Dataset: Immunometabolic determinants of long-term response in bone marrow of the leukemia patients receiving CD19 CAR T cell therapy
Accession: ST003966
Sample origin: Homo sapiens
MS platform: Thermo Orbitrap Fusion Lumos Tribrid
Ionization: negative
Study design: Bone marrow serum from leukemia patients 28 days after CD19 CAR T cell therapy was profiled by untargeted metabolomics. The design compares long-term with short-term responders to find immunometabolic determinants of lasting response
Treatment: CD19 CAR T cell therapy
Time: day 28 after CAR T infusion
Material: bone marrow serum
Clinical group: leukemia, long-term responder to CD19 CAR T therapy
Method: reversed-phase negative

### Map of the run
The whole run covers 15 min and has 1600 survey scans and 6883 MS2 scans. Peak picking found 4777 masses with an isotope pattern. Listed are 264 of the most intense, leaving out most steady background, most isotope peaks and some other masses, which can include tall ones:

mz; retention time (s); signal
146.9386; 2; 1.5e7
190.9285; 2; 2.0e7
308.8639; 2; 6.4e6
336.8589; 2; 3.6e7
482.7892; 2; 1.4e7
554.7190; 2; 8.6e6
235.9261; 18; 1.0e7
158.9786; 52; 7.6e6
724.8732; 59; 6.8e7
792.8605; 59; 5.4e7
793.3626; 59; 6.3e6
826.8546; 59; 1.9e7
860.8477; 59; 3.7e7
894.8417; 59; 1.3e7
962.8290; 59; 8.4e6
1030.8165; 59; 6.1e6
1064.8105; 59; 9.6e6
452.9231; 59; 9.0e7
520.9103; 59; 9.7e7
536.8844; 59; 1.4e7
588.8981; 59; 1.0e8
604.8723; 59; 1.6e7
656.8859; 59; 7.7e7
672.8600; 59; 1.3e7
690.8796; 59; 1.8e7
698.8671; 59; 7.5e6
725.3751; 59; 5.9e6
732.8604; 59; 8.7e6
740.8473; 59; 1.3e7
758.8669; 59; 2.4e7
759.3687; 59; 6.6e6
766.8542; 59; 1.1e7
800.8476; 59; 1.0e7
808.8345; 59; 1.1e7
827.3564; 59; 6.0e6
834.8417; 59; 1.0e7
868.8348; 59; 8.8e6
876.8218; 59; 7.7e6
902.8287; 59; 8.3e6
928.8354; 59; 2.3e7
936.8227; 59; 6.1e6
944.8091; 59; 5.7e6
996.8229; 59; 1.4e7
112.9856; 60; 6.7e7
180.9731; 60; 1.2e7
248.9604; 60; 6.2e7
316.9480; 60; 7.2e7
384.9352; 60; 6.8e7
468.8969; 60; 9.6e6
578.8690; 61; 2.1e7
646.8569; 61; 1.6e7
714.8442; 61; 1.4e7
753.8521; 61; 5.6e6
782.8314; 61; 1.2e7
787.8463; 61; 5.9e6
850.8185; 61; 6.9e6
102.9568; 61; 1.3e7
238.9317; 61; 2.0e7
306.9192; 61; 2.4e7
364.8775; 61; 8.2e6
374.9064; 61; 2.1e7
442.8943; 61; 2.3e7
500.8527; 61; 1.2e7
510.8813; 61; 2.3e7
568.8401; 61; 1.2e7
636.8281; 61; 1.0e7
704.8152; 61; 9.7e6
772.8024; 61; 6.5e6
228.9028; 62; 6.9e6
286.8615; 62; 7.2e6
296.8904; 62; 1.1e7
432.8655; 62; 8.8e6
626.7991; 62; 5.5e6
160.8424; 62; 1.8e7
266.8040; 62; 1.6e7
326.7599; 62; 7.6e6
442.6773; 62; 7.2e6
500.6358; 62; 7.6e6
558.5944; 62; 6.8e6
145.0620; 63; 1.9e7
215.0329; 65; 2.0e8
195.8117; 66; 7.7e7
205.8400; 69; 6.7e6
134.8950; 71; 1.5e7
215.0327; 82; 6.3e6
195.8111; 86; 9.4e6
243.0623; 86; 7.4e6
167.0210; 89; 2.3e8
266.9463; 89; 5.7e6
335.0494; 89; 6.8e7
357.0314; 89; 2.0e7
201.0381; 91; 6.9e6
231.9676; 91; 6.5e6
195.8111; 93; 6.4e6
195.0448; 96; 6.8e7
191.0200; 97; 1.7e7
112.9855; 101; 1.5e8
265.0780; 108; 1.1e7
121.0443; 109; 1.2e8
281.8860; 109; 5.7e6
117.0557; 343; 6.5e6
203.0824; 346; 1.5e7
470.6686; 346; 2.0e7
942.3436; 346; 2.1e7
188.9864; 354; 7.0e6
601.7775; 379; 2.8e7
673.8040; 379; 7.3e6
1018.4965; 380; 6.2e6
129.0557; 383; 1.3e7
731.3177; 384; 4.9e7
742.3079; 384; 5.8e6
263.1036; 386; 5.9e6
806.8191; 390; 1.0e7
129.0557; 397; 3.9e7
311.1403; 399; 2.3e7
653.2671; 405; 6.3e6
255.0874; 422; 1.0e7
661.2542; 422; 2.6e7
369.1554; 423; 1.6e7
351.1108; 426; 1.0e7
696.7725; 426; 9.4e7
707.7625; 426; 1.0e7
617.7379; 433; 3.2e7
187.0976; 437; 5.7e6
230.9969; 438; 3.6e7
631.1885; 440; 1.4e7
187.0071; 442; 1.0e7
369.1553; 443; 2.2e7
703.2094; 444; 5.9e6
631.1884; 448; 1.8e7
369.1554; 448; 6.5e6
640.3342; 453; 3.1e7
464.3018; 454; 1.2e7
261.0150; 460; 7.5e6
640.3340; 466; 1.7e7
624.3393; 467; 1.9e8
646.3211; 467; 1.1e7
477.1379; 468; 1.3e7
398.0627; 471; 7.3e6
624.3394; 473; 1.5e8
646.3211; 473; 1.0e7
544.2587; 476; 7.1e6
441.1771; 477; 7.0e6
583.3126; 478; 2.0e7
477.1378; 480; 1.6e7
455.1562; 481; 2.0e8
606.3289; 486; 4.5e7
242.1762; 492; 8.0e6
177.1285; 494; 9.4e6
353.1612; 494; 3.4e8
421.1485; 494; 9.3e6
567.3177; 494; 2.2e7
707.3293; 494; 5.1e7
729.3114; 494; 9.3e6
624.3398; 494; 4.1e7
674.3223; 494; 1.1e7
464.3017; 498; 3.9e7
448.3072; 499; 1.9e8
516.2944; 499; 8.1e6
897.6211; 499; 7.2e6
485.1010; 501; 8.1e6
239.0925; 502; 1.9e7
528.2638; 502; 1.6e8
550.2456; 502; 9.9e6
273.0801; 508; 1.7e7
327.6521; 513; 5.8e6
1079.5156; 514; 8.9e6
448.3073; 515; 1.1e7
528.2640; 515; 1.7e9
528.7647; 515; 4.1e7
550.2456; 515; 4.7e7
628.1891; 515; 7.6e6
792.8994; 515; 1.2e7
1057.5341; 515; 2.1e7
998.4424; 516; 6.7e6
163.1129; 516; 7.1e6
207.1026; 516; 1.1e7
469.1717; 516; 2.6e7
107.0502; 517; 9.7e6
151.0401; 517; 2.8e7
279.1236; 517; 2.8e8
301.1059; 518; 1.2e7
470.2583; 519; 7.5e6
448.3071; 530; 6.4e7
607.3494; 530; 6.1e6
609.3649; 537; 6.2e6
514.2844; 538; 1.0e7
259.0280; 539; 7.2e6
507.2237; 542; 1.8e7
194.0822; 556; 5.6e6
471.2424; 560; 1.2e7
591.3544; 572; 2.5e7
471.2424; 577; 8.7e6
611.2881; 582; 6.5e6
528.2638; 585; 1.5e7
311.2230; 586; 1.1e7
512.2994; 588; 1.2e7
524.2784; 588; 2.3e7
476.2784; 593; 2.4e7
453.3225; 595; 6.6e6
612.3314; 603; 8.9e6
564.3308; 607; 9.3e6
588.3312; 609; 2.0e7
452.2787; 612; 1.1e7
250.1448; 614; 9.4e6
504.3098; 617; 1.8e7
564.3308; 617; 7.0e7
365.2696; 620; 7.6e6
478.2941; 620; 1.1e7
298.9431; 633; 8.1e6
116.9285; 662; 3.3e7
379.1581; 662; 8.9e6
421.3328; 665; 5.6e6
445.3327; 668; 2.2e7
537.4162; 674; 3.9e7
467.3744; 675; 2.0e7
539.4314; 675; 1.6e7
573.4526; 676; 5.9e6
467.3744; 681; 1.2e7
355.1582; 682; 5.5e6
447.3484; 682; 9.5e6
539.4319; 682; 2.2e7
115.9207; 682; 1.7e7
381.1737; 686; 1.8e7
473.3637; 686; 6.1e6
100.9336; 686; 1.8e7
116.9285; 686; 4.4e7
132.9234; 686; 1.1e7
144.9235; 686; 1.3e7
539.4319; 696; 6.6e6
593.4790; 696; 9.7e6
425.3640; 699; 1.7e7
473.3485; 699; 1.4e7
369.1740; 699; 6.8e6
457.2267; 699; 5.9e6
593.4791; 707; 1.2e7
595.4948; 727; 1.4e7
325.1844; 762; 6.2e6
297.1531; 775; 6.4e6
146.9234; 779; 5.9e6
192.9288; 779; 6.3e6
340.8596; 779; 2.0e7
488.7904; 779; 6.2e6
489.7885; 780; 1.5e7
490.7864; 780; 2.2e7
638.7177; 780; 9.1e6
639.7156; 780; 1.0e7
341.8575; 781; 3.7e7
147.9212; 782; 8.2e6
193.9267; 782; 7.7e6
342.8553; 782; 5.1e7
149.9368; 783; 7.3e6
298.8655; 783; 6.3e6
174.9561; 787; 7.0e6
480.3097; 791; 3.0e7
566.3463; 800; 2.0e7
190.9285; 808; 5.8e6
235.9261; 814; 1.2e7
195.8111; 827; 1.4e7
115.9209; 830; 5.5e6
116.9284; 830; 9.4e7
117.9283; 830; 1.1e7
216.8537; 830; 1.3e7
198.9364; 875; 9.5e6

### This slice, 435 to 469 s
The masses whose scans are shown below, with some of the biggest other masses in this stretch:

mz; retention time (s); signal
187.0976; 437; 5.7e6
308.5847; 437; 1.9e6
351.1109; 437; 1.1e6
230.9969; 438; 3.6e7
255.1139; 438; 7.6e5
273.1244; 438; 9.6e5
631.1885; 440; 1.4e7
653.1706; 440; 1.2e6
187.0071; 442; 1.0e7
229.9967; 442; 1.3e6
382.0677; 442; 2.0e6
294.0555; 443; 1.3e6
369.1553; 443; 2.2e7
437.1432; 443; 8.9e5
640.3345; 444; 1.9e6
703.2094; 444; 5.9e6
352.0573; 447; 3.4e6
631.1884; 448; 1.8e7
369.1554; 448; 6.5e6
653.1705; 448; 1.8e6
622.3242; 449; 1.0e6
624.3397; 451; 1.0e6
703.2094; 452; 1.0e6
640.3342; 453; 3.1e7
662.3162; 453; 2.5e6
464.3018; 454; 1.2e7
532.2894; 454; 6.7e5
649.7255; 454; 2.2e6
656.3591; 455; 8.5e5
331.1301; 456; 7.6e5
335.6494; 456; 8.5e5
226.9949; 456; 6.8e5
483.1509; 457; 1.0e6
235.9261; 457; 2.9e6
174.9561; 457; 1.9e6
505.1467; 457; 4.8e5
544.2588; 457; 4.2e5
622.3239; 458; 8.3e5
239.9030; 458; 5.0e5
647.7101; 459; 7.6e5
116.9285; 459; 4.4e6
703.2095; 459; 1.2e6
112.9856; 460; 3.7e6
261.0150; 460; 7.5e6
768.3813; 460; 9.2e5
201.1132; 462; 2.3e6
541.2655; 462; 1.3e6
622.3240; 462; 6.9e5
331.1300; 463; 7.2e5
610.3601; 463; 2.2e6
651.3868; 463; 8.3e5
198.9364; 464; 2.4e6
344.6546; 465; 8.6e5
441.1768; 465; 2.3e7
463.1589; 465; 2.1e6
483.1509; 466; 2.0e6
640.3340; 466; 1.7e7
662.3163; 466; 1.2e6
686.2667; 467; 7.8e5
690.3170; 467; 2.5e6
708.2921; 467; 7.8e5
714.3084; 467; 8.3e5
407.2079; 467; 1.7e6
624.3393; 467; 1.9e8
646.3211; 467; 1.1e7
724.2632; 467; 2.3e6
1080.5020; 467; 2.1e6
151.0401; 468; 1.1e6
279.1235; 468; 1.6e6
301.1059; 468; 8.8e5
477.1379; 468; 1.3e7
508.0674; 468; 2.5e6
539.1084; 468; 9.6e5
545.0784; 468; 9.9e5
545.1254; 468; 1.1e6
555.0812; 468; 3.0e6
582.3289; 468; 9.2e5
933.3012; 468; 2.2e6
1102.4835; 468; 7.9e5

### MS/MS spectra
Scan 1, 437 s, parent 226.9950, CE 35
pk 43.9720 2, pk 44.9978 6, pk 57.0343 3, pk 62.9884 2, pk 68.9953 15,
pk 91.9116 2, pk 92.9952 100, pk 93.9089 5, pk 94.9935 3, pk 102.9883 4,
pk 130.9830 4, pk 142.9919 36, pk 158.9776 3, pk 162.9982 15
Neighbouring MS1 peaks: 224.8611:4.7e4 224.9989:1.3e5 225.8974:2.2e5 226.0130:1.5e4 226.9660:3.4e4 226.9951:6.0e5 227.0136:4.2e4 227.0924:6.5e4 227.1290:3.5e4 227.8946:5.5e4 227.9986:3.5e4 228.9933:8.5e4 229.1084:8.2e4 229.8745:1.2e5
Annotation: The ion is C5H2F7O2-.
Fragment ions: m/z 44.9978 CHO2-; m/z 68.9953 CF3-; m/z 92.9952 C3F3-; m/z 142.9919 C4F5- (CH2F2O2 lost); m/z 162.9982 C4HF6- (CHFO2 lost)

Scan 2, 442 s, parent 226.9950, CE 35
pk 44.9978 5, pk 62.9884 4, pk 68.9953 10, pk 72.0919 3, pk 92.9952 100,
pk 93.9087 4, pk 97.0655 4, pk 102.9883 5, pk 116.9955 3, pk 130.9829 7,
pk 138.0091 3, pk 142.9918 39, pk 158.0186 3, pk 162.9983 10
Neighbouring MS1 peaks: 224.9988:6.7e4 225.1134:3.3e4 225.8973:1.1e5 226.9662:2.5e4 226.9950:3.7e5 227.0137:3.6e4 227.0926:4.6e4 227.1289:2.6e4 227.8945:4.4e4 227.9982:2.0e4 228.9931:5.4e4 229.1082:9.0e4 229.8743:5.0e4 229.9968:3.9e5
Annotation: The ion is C5H2F7O2-.
Fragment ions: m/z 44.9978 CHO2-; m/z 68.9953 CF3-; m/z 92.9952 C3F3-; m/z 142.9918 C4F5- (CH2F2O2 lost); m/z 162.9983 C4HF6- (CHFO2 lost)

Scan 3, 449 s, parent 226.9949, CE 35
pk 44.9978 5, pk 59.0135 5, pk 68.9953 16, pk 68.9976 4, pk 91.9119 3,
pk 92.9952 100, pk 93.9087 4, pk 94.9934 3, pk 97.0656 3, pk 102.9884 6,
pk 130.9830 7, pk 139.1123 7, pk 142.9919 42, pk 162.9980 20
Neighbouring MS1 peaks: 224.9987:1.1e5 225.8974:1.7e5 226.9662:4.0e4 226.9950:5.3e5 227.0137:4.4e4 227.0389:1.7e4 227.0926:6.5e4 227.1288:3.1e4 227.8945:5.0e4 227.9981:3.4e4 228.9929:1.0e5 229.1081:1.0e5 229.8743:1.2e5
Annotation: The ion is C5H2F7O2-.
Fragment ions: m/z 44.9978 CHO2-; m/z 68.9953 CF3-; m/z 92.9952 C3F3-; m/z 142.9919 C4F5- (CH2F2O2 lost); m/z 162.9980 C4HF6- (CHFO2 lost)

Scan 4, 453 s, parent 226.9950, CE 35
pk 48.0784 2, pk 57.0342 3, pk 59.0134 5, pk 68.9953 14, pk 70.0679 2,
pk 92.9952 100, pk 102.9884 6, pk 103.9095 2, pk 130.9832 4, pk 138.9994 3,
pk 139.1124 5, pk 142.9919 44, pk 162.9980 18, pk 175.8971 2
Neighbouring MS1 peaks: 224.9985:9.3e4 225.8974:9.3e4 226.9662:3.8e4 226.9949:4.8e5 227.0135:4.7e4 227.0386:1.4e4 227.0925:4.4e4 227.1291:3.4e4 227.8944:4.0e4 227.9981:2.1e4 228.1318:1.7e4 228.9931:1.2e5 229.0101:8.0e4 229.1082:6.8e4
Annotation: The ion is C5H2F7O2-.
Fragment ions: m/z 68.9953 CF3-; m/z 92.9952 C3F3-; m/z 142.9919 C4F5- (CH2F2O2 lost); m/z 162.9980 C4HF6- (CHFO2 lost)

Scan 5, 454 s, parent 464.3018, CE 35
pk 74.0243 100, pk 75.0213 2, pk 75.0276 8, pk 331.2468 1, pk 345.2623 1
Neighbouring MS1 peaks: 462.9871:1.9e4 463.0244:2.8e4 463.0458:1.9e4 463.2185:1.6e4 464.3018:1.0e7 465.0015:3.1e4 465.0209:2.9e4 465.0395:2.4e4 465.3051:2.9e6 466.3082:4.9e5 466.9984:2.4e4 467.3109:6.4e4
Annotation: The ion is C26H42NO6-. Class: Steroids and steroid derivatives.
Fragment ions: m/z 74.0243 C2H4NO2-

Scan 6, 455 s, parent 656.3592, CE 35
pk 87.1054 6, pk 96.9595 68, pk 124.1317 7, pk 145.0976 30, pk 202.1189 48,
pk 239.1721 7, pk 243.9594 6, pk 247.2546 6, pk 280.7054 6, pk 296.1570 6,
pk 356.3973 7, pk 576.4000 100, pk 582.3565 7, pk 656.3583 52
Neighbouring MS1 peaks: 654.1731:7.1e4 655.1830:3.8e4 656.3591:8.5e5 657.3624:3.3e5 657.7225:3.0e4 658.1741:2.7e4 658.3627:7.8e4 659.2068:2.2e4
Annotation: Neutral losses: SO3 to 576.4000.

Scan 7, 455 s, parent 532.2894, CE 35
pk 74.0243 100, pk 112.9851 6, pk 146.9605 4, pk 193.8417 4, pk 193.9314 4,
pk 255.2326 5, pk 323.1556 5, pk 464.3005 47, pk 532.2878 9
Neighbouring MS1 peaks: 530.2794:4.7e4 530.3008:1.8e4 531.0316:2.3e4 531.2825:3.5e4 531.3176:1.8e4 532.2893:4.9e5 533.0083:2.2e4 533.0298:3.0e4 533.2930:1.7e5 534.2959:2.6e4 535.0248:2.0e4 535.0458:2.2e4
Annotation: Likely glycocholic acid, CC(CCC(=O)NCC(=O)O)C1CCC2C3C(O)CC4CC(O)CCC4(C)C3CC(O)C12C or a close isomer (C26H43NO6, [M-H+HCOONa]-). Class: Steroids and steroid derivatives. This ion alone may not settle the call.
Fragment ions: m/z 74.0243 C2H4NO2-; m/z 112.9851 C2H2NaO4-; m/z 255.2326 C16H31O2-; m/z 464.3005 C26H42NO6- (CHNaO2 lost); m/z 532.2878 precursor

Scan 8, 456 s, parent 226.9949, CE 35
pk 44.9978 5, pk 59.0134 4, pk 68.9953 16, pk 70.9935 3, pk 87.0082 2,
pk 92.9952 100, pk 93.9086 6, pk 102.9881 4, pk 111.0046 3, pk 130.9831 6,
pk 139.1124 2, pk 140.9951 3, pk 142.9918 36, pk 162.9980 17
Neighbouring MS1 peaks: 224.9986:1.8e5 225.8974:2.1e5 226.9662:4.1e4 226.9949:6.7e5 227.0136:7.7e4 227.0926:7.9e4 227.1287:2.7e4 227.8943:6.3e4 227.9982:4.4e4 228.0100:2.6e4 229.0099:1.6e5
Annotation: The ion is C5H2F7O2-.
Fragment ions: m/z 44.9978 CHO2-; m/z 68.9953 CF3-; m/z 92.9952 C3F3-; m/z 142.9918 C4F5- (CH2F2O2 lost); m/z 162.9980 C4HF6- (CHFO2 lost)

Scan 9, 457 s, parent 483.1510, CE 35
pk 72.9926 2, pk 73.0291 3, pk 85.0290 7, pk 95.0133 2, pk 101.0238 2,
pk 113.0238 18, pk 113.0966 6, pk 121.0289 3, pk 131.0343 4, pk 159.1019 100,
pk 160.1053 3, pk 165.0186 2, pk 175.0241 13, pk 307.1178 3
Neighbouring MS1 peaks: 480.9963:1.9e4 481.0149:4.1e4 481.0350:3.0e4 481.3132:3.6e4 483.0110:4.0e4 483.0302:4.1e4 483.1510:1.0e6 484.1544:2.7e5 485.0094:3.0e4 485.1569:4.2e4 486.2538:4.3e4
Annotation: Likely formula C22H28O12 ([M-H]-, ion C22H27O12-). Class: Organooxygen compounds.
Fragment ions: m/z 85.0290 C4H5O2-; m/z 113.0238 C5H5O3-; m/z 113.0966 C7H13O-; m/z 131.0343 C5H7O4-; m/z 159.1019 C8H15O3-; m/z 175.0241 C6H7O6-

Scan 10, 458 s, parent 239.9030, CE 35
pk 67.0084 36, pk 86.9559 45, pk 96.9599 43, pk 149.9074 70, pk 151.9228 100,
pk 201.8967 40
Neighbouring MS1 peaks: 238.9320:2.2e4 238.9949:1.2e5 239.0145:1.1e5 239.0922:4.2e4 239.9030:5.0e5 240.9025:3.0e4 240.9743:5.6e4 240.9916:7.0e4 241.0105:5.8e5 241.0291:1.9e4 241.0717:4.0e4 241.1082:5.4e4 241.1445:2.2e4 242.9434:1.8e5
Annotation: Reads as inorganic or metal-containing ion.

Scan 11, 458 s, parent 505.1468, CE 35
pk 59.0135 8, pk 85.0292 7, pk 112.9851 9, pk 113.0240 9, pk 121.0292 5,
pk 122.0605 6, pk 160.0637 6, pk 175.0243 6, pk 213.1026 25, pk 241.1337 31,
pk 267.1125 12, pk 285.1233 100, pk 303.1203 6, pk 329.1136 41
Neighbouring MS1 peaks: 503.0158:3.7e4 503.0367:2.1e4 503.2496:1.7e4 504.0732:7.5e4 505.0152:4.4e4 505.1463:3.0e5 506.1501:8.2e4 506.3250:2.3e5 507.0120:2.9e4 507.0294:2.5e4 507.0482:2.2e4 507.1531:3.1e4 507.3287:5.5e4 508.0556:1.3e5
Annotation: Neutral losses: C6H8O6 to 329.1136.

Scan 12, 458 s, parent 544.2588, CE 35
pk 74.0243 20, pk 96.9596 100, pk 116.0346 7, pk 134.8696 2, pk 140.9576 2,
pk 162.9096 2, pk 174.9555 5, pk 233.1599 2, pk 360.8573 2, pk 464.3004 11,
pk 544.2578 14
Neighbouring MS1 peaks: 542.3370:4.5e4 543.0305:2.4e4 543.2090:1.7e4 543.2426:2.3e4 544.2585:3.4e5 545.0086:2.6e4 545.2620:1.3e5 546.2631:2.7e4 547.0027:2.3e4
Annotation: [M-H]- of C26H43NO9S; a weak lead is CC(CCC(=O)NCC(=O)O)C1CCC2C3C(O)CC4CC(OS(=O)(=O)O)CCC4(C)C3CC(O)C12C or something close to it. Class: Steroids and steroid derivatives.
Fragment ions: m/z 74.0243 C2H4NO2-; m/z 96.9596 HO4S-; m/z 116.0346 C4H6NO3-; m/z 464.3004 C26H42NO6- (SO3 lost); m/z 544.2578 precursor
Structure candidates for C26H43NO9S [M-H]-, most likely first: 0.05 CC(CCC(=O)NCC(=O)O)C1CCC2C3C(O)CC4CC(OS(=O)(=O)O)CCC4(C)C3CC(O)C12C; 0.04 CC(CCC(=O)NCC(=O)O)C1CCC2C3C(OS(=O)(=O)O)CC4CC(O)CCC4(C)C3CC(O)C12C; 0.03 Cholane glycine derivative, CC(CCC(=O)NCC(=O)O)C1CCC2C3C(O)CC4CC(O)CCC4(C)C3CC(OS(=O)(=O)O)C12C; 0.88 other

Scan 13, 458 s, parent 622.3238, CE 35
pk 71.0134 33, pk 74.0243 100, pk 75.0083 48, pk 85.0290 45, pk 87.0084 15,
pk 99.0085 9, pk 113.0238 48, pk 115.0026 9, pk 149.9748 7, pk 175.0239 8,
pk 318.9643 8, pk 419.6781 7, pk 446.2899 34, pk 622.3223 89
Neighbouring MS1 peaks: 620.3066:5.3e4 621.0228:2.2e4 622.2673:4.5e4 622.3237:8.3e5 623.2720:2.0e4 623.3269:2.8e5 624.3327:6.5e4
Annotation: Likely formula C32H49NO11 ([M-H]-, ion C32H48NO11-). Class: Steroids and steroid derivatives.
Fragment ions: m/z 71.0134 C3H3O2-; m/z 74.0243 C2H4NO2-; m/z 75.0083 C2H3O3-; m/z 85.0290 C4H5O2-; m/z 87.0084 C3H3O3-; m/z 99.0085 C4H3O3-; m/z 113.0238 C5H5O3-; m/z 115.0026 C4H3O4-; m/z 175.0239 C6H7O6-; m/z 446.2899 C26H40NO5-; m/z 622.3223 precursor

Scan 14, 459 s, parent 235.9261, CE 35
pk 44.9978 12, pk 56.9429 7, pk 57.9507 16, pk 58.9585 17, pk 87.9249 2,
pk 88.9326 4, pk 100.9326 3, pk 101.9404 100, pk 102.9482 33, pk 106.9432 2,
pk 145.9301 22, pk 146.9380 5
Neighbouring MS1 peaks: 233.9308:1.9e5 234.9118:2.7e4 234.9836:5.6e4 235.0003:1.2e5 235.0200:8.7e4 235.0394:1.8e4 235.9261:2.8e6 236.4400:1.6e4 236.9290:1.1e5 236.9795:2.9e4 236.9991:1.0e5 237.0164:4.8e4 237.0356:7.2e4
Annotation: Reads as inorganic or metal-containing ion.

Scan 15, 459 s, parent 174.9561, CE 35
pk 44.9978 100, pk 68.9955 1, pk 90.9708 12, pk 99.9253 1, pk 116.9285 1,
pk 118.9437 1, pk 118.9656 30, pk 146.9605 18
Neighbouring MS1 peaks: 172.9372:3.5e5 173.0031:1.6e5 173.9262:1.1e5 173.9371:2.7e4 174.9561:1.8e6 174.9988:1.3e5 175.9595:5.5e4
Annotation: Reads as inorganic or metal-containing ion.

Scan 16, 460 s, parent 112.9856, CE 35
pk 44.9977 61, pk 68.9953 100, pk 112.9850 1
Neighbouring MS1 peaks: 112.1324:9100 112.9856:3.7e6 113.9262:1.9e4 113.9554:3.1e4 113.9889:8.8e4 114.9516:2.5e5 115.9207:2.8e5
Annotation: [M-H]- of C2HF3O2, probably Trifluoroacetic acid, O=C(O)C(F)(F)F. Class: Carboxylic acids and derivatives.
Fragment ions: m/z 68.9953 CF3- (CO2 lost); m/z 112.9850 precursor
Structure candidates for C2HF3O2 [M-H]-, most likely first: 0.81 Trifluoroacetic acid, O=C(O)C(F)(F)F; 0.19 other

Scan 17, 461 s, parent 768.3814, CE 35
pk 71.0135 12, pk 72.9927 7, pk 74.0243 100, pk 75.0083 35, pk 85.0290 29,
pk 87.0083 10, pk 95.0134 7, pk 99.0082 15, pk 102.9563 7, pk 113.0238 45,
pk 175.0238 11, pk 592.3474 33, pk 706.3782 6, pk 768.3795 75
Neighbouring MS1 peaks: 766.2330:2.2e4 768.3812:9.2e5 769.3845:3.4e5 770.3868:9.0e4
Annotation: Neutral losses: C6H8O6 to 592.3474.

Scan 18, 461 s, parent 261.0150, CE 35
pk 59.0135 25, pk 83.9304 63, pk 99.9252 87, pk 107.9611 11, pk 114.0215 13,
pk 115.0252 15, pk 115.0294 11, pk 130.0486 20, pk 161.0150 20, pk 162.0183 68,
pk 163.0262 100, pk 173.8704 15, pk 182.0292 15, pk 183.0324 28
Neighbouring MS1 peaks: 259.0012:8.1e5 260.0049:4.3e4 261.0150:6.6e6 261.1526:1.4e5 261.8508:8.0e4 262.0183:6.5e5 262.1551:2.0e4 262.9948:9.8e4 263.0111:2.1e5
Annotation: [M-H]- of C9H8F2N2O3S; best candidate, uncertain: 6-(difluoromethoxy)-2-methylsulfonyl-1H-benzimidazole, CS(=O)(=O)c1nc2ccc(OC(F)F)cc2[nH]1. This scan alone may not settle the call.
Fragment ions: m/z 59.0135 C2H3O2-; m/z 182.0292 C8H4F2N2O-•; m/z 183.0324 C8H6FNO3-•
Structure candidates for C9H8F2N2O3S [M-H]-, most likely first: 0.58 6-(difluoromethoxy)-2-methylsulfonyl-1H-benzimidazole, CS(=O)(=O)c1nc2ccc(OC(F)F)cc2[nH]1; 0.42 other

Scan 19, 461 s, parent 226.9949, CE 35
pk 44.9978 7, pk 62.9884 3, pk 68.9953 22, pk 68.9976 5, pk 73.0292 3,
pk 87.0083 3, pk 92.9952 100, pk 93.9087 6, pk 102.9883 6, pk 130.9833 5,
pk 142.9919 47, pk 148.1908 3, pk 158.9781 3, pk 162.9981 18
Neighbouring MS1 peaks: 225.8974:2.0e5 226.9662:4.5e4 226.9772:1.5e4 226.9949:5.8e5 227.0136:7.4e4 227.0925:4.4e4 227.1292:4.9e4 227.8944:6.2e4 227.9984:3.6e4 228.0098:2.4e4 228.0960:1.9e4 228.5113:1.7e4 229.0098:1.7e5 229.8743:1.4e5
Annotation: The ion is C5H2F7O2-.
Fragment ions: m/z 44.9978 CHO2-; m/z 68.9953 CF3-; m/z 92.9952 C3F3-; m/z 142.9919 C4F5- (CH2F2O2 lost); m/z 162.9981 C4HF6- (CHFO2 lost)

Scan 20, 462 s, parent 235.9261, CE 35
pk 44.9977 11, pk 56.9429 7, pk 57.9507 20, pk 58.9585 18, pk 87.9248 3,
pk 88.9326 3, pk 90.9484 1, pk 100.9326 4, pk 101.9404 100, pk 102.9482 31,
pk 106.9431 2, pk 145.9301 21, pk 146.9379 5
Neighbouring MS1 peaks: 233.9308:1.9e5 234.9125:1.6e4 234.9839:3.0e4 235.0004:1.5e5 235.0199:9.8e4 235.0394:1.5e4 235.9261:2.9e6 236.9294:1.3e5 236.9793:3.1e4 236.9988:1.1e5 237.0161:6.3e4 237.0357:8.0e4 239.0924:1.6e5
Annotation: Reads as inorganic or metal-containing ion.

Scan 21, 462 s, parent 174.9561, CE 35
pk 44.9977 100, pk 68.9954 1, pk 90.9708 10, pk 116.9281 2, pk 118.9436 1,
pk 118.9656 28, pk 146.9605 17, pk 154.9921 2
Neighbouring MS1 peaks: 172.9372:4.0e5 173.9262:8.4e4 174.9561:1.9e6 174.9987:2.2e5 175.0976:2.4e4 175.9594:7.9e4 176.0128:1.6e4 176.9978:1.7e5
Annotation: Reads as inorganic or metal-containing ion.

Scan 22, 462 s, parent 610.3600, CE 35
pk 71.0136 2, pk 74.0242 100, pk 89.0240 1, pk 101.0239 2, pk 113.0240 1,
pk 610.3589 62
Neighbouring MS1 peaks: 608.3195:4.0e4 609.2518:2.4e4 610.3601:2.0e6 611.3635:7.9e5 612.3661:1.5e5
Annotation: Likely formula C32H53NO10 ([M-H]-, ion C32H52NO10-). Class: Steroids and steroid derivatives.
Fragment ions: m/z 74.0242 C2H4NO2-; m/z 610.3589 precursor
Structure candidates for C32H53NO10 [M-H]-, most likely first: 0.29 CC(CCC(=O)NCC(=O)O)C1CCC2C3CCC4CC(OC5OC(CO)C(O)C(O)C5O)CCC4(C)C3CC(O)C12C; 0.07 CC(CCC(=O)NCC(=O)O)C1CCC2C3C(O)CC4CC(OC5OC(CO)C(O)C(O)C5O)CCC4(C)C3CCC12C (in silico); 0.64 other

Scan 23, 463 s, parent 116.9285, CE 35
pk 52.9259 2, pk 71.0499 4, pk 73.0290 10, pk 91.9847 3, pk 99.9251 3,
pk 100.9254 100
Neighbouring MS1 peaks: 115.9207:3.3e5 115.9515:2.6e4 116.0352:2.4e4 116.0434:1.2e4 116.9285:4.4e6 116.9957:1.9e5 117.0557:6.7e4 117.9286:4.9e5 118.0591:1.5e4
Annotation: Reads as inorganic or metal-containing ion.

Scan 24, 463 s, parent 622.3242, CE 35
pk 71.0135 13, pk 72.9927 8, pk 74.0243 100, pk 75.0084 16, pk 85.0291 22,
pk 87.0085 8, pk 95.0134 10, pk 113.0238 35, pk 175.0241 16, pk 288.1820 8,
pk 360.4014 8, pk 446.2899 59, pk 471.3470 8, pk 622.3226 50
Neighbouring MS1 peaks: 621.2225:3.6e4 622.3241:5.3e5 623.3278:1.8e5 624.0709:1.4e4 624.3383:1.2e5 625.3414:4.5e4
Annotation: Likely formula C32H49NO11 ([M-H]-, ion C32H48NO11-). Class: Steroids and steroid derivatives.
Fragment ions: m/z 71.0135 C3H3O2-; m/z 72.9927 C2HO3-; m/z 74.0243 C2H4NO2-; m/z 75.0084 C2H3O3-; m/z 85.0291 C4H5O2-; m/z 87.0085 C3H3O3-; m/z 95.0134 C5H3O2-; m/z 113.0238 C5H5O3-; m/z 175.0241 C6H7O6-; m/z 446.2899 C26H40NO5-; m/z 622.3226 precursor

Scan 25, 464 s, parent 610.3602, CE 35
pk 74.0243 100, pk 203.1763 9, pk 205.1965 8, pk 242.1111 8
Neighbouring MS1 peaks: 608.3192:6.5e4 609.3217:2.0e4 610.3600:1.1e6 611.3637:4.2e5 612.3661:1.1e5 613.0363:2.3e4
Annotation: Likely formula C32H53NO10 ([M-H]-, ion C32H52NO10-).
Fragment ions: m/z 74.0243 C2H4NO2-
Structure candidates for C32H53NO10 [M-H]-, most likely first: 0.10 CC(CCC(=O)NCC(=O)O)C1CCC2C3C(O)CC4CC(OC5OC(CO)C(O)C(O)C5O)CCC4(C)C3CCC12C (in silico); 0.90 other

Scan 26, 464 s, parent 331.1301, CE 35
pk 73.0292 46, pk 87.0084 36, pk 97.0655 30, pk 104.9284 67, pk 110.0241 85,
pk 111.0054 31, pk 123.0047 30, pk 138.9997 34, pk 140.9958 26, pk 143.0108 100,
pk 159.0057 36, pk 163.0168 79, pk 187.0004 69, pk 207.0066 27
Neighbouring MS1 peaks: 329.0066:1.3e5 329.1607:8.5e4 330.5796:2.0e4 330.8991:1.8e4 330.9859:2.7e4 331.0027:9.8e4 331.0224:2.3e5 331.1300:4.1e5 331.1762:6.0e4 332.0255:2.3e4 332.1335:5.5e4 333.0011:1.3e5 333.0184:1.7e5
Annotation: Tentative composition C17H19N2O5-. This scan alone may not settle the call. The spectrum may be mixed.

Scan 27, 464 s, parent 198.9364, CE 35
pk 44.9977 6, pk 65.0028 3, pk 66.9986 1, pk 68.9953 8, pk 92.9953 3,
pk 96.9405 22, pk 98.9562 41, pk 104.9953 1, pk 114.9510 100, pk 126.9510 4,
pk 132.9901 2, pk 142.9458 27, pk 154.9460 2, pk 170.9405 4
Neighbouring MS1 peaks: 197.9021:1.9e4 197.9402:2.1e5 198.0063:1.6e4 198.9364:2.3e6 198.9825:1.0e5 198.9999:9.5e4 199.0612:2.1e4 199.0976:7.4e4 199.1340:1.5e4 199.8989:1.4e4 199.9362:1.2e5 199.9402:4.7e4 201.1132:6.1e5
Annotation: Reads as inorganic or metal-containing ion.

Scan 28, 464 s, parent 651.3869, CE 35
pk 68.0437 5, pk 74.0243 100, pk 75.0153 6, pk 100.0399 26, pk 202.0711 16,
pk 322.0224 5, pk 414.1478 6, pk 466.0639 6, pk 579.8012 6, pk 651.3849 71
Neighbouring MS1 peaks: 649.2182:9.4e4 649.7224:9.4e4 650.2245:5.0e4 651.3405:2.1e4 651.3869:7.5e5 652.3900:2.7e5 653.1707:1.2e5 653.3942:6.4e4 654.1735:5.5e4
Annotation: Likely formula C34H56N2O10 ([M-H]-, ion C34H55N2O10-). Class: Steroids and steroid derivatives.
Fragment ions: m/z 74.0243 C2H4NO2-; m/z 100.0399 C4H6NO2-; m/z 202.0711 C8H12NO5-; m/z 651.3849 precursor
Structure candidates for C34H56N2O10 [M-H]-, most likely first: 0.22 CC(=O)NC1C(OC2CC3CC(O)CCC3(C)C3CCC4(C)C(C(C)CCC(=O)NCC(=O)O)CCC4C23)OC(CO)C(O)C1O; 0.19 CC(=O)NC1C(OC2CCC3(C)C(C2)CC(O)C2C3CCC3(C)C(C(C)CCC(=O)NCC(=O)O)CCC23)OC(CO)C(O)C1O; 0.10 CC(=O)NC1C(OC2CCC3(C)C(CCC4C3CC(O)C3(C)C(C(C)CCC(=O)NCC(=O)O)CCC43)C2)OC(CO)C(O)C1O; 0.49 other

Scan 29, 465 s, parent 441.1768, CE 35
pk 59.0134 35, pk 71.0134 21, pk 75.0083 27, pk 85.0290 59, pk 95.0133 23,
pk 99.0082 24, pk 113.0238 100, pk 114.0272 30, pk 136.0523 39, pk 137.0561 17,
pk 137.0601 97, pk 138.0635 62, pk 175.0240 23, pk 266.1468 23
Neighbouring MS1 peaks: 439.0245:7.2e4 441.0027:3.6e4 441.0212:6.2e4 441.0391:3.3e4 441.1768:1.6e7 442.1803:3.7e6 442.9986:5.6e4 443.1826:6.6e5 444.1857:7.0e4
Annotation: Likely formula C21H30O10 ([M-H]-, ion C21H29O10-). Class: Organooxygen compounds.
Fragment ions: m/z 59.0134 C2H3O2-; m/z 71.0134 C3H3O2-; m/z 75.0083 C2H3O3-; m/z 85.0290 C4H5O2-; m/z 95.0133 C5H3O2-; m/z 99.0082 C4H3O3-; m/z 113.0238 C5H5O3-; m/z 136.0523 C8H8O2-•; m/z 137.0601 C8H9O2-; m/z 175.0240 C6H7O6-

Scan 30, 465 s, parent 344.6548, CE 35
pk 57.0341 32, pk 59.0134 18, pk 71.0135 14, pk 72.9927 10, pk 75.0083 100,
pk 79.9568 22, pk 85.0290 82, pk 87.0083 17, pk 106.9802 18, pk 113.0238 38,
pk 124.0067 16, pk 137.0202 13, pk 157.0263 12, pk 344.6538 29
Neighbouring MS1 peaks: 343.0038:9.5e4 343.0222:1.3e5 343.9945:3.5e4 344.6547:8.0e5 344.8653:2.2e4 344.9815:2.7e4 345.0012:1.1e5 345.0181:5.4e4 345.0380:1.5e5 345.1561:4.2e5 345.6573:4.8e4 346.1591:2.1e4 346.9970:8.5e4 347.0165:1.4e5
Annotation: Unknown. The spectrum may be mixed.

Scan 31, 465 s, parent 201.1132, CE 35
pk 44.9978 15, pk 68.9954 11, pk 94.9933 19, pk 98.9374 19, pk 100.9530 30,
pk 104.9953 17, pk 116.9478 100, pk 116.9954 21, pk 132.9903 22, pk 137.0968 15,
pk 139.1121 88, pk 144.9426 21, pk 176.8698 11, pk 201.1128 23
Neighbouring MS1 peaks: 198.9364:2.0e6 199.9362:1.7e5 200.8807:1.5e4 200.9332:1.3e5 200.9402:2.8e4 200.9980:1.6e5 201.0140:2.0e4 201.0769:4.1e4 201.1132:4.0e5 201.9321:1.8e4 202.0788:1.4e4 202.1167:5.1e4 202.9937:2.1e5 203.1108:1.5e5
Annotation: Neutral losses: CH2O2 + H2O to 137.0968.

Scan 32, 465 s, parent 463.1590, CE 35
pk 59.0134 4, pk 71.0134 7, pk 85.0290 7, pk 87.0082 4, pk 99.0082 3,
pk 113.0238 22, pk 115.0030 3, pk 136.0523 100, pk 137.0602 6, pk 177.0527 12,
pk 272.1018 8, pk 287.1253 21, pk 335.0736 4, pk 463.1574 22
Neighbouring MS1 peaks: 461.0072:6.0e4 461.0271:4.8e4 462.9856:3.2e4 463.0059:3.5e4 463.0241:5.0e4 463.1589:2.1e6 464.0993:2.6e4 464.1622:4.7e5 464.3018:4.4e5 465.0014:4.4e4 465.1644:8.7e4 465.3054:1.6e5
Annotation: Comes out with scan 29, and together they fit one molecule, C21H30O10, as [M-H]- there and [M+Na-2H]- here. So this ion is probably C21H28NaO10-.
Fragment ions: m/z 71.0134 C3H3O2-; m/z 85.0290 C4H5O2-; m/z 87.0082 C3H3O3-; m/z 113.0238 C5H5O3-; m/z 136.0523 C8H8O2-•; m/z 137.0602 C8H9O2-; m/z 177.0527 C8H10NaO3-; m/z 287.1253 C15H20NaO4-; m/z 463.1574 precursor

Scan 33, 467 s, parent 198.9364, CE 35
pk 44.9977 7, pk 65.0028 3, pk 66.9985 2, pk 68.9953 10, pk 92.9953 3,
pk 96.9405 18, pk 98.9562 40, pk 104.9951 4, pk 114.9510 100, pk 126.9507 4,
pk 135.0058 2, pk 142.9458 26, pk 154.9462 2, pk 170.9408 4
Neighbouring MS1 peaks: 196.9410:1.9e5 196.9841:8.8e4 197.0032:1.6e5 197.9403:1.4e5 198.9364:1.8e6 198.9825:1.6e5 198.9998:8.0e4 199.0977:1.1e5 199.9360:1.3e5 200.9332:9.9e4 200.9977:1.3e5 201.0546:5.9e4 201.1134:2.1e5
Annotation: Reads as inorganic or metal-containing ion.

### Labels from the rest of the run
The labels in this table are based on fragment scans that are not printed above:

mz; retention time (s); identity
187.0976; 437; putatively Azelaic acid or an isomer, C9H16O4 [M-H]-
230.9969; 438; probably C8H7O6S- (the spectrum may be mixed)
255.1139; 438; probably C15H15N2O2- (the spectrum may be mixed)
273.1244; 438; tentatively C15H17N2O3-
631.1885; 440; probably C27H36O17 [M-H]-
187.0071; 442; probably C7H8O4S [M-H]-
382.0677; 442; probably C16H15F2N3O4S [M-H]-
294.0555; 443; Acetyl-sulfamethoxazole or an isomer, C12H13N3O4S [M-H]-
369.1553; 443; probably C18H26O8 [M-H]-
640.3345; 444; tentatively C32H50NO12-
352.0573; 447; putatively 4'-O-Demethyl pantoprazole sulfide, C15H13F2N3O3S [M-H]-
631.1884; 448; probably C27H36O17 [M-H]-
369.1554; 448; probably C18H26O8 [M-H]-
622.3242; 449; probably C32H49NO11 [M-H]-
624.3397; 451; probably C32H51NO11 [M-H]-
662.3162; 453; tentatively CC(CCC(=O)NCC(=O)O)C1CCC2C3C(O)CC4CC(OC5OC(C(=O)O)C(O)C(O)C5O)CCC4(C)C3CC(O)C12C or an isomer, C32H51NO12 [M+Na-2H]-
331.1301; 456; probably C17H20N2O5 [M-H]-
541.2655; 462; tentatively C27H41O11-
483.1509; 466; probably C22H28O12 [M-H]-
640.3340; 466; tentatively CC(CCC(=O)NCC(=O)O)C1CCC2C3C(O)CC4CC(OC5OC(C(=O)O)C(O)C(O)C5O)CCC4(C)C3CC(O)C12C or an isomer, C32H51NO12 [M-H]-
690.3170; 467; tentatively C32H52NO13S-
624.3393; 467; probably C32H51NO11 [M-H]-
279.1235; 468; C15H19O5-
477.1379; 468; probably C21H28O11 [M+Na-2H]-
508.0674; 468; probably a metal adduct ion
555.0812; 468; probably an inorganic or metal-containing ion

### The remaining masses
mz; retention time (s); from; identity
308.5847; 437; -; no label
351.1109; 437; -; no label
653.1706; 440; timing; probably [M+Na-2H]- of the molecule that gives 631.1885 (C27H36O17)
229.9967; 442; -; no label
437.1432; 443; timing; probably [M-H+HCOONa]- of the molecule that gives 369.1553 (C18H26O8)
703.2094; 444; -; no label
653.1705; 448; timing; probably [M+Na-2H]- of the molecule that gives 631.1884 (C27H36O17)
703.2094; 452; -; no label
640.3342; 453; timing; probably [M-H]- of the molecule that gives 662.3162 (C32H51NO12)
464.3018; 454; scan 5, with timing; probably [M-H]- of the molecule that gives 532.2894 (likely glycocholic acid or an isomer)
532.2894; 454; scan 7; likely glycocholic acid or an isomer, C26H43NO6 [M-H+HCOONa]-
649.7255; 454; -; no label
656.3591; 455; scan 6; no label
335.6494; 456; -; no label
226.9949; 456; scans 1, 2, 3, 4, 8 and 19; C5H2F7O2-
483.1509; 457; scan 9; probably C22H28O12 [M-H]-
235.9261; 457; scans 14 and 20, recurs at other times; probably an inorganic or metal-containing ion (perhaps background, or a peak's tail)
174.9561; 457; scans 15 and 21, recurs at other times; probably an inorganic or metal-containing ion (perhaps background, or a peak's tail)
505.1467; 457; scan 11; no label
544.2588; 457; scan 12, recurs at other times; tentatively CC(CCC(=O)NCC(=O)O)C1CCC2C3C(O)CC4CC(OS(=O)(=O)O)CCC4(C)C3CC(O)C12C or an isomer, C26H43NO9S [M-H]- (perhaps background, or a peak's tail)
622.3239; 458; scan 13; probably C32H49NO11 [M-H]-
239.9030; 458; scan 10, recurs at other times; probably an inorganic or metal-containing ion (perhaps background, or a peak's tail)
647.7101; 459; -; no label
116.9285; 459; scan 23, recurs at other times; probably an inorganic or metal-containing ion (perhaps background, or a peak's tail)
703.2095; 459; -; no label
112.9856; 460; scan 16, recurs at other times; likely Trifluoroacetic acid, C2HF3O2 [M-H]-, usually a lab contaminant (perhaps background, or a peak's tail)
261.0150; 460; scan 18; tentatively 6-(difluoromethoxy)-2-methylsulfonyl-1H-benzimidazole, C9H8F2N2O3S [M-H]-
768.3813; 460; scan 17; no label
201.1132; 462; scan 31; no label
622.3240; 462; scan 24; probably C32H49NO11 [M-H]-
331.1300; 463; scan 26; tentatively C17H19N2O5- (the spectrum may be mixed)
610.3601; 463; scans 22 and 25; probably C32H53NO10 [M-H]-
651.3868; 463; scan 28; probably C34H56N2O10 [M-H]-
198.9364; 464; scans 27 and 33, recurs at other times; probably an inorganic or metal-containing ion (perhaps background, or a peak's tail)
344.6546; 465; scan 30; no label
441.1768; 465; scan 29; probably C21H30O10 [M-H]-
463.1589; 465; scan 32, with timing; probably [M+Na-2H]- of the molecule that gives 441.1768 (C21H30O10)
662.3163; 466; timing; probably [M+Na-2H]- of the molecule that gives 640.3340 (C32H51NO12)
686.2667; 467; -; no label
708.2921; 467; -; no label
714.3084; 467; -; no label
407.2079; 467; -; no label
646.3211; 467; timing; probably [M+Na-2H]- of the molecule that gives 624.3393 (C32H51NO11)
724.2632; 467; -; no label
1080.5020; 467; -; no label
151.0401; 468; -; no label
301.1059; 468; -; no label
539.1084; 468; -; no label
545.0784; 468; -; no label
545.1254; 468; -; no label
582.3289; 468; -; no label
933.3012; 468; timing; probably [2M+Na-2H]- of the molecule that gives 477.1379 (C21H28O11)
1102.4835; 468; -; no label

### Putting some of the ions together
- At 440 s, 2 masses probably come from one molecule, C27H36O17: 631.1885 [M-H]- and 653.1706 [M+Na-2H]-.
- At 443 s, 2 masses probably come from one molecule, C18H26O8: 369.1553 [M-H]- and 437.1432 [M-H+HCOONa]-.
- At 448 s, 2 masses probably come from one molecule, C27H36O17: 631.1884 [M-H]- and 653.1705 [M+Na-2H]-.
- At 453 s, 2 masses probably come from one molecule, tentatively CC(CCC(=O)NCC(=O)O)C1CCC2C3C(O)CC4CC(OC5OC(C(=O)O)C(O)C(O)C5O)CCC4(C)C3CC(O)C12C or an isomer (C32H51NO12): 662.3162 [M+Na-2H]- and 640.3342 [M-H]-.
- At 454 s, 2 masses probably come from one molecule, likely glycocholic acid or an isomer (C26H43NO6): 532.2894 [M-H+HCOONa]- and 464.3018 [M-H]-.
- At 465 s, 2 masses probably come from one molecule, C21H30O10: 441.1768 [M-H]- and 463.1589 [M+Na-2H]-.
- At 466 s, 2 masses probably come from one molecule, tentatively CC(CCC(=O)NCC(=O)O)C1CCC2C3C(O)CC4CC(OC5OC(C(=O)O)C(O)C(O)C5O)CCC4(C)C3CC(O)C12C or an isomer (C32H51NO12): 640.3340 [M-H]- and 662.3163 [M+Na-2H]-.
- At 467 s, 2 masses probably come from one molecule, C32H51NO11: 624.3393 [M-H]- and 646.3211 [M+Na-2H]-.
- At 468 s, 2 masses probably come from one molecule, C21H28O11: 477.1379 [M+Na-2H]- and 933.3012 [2M+Na-2H]-.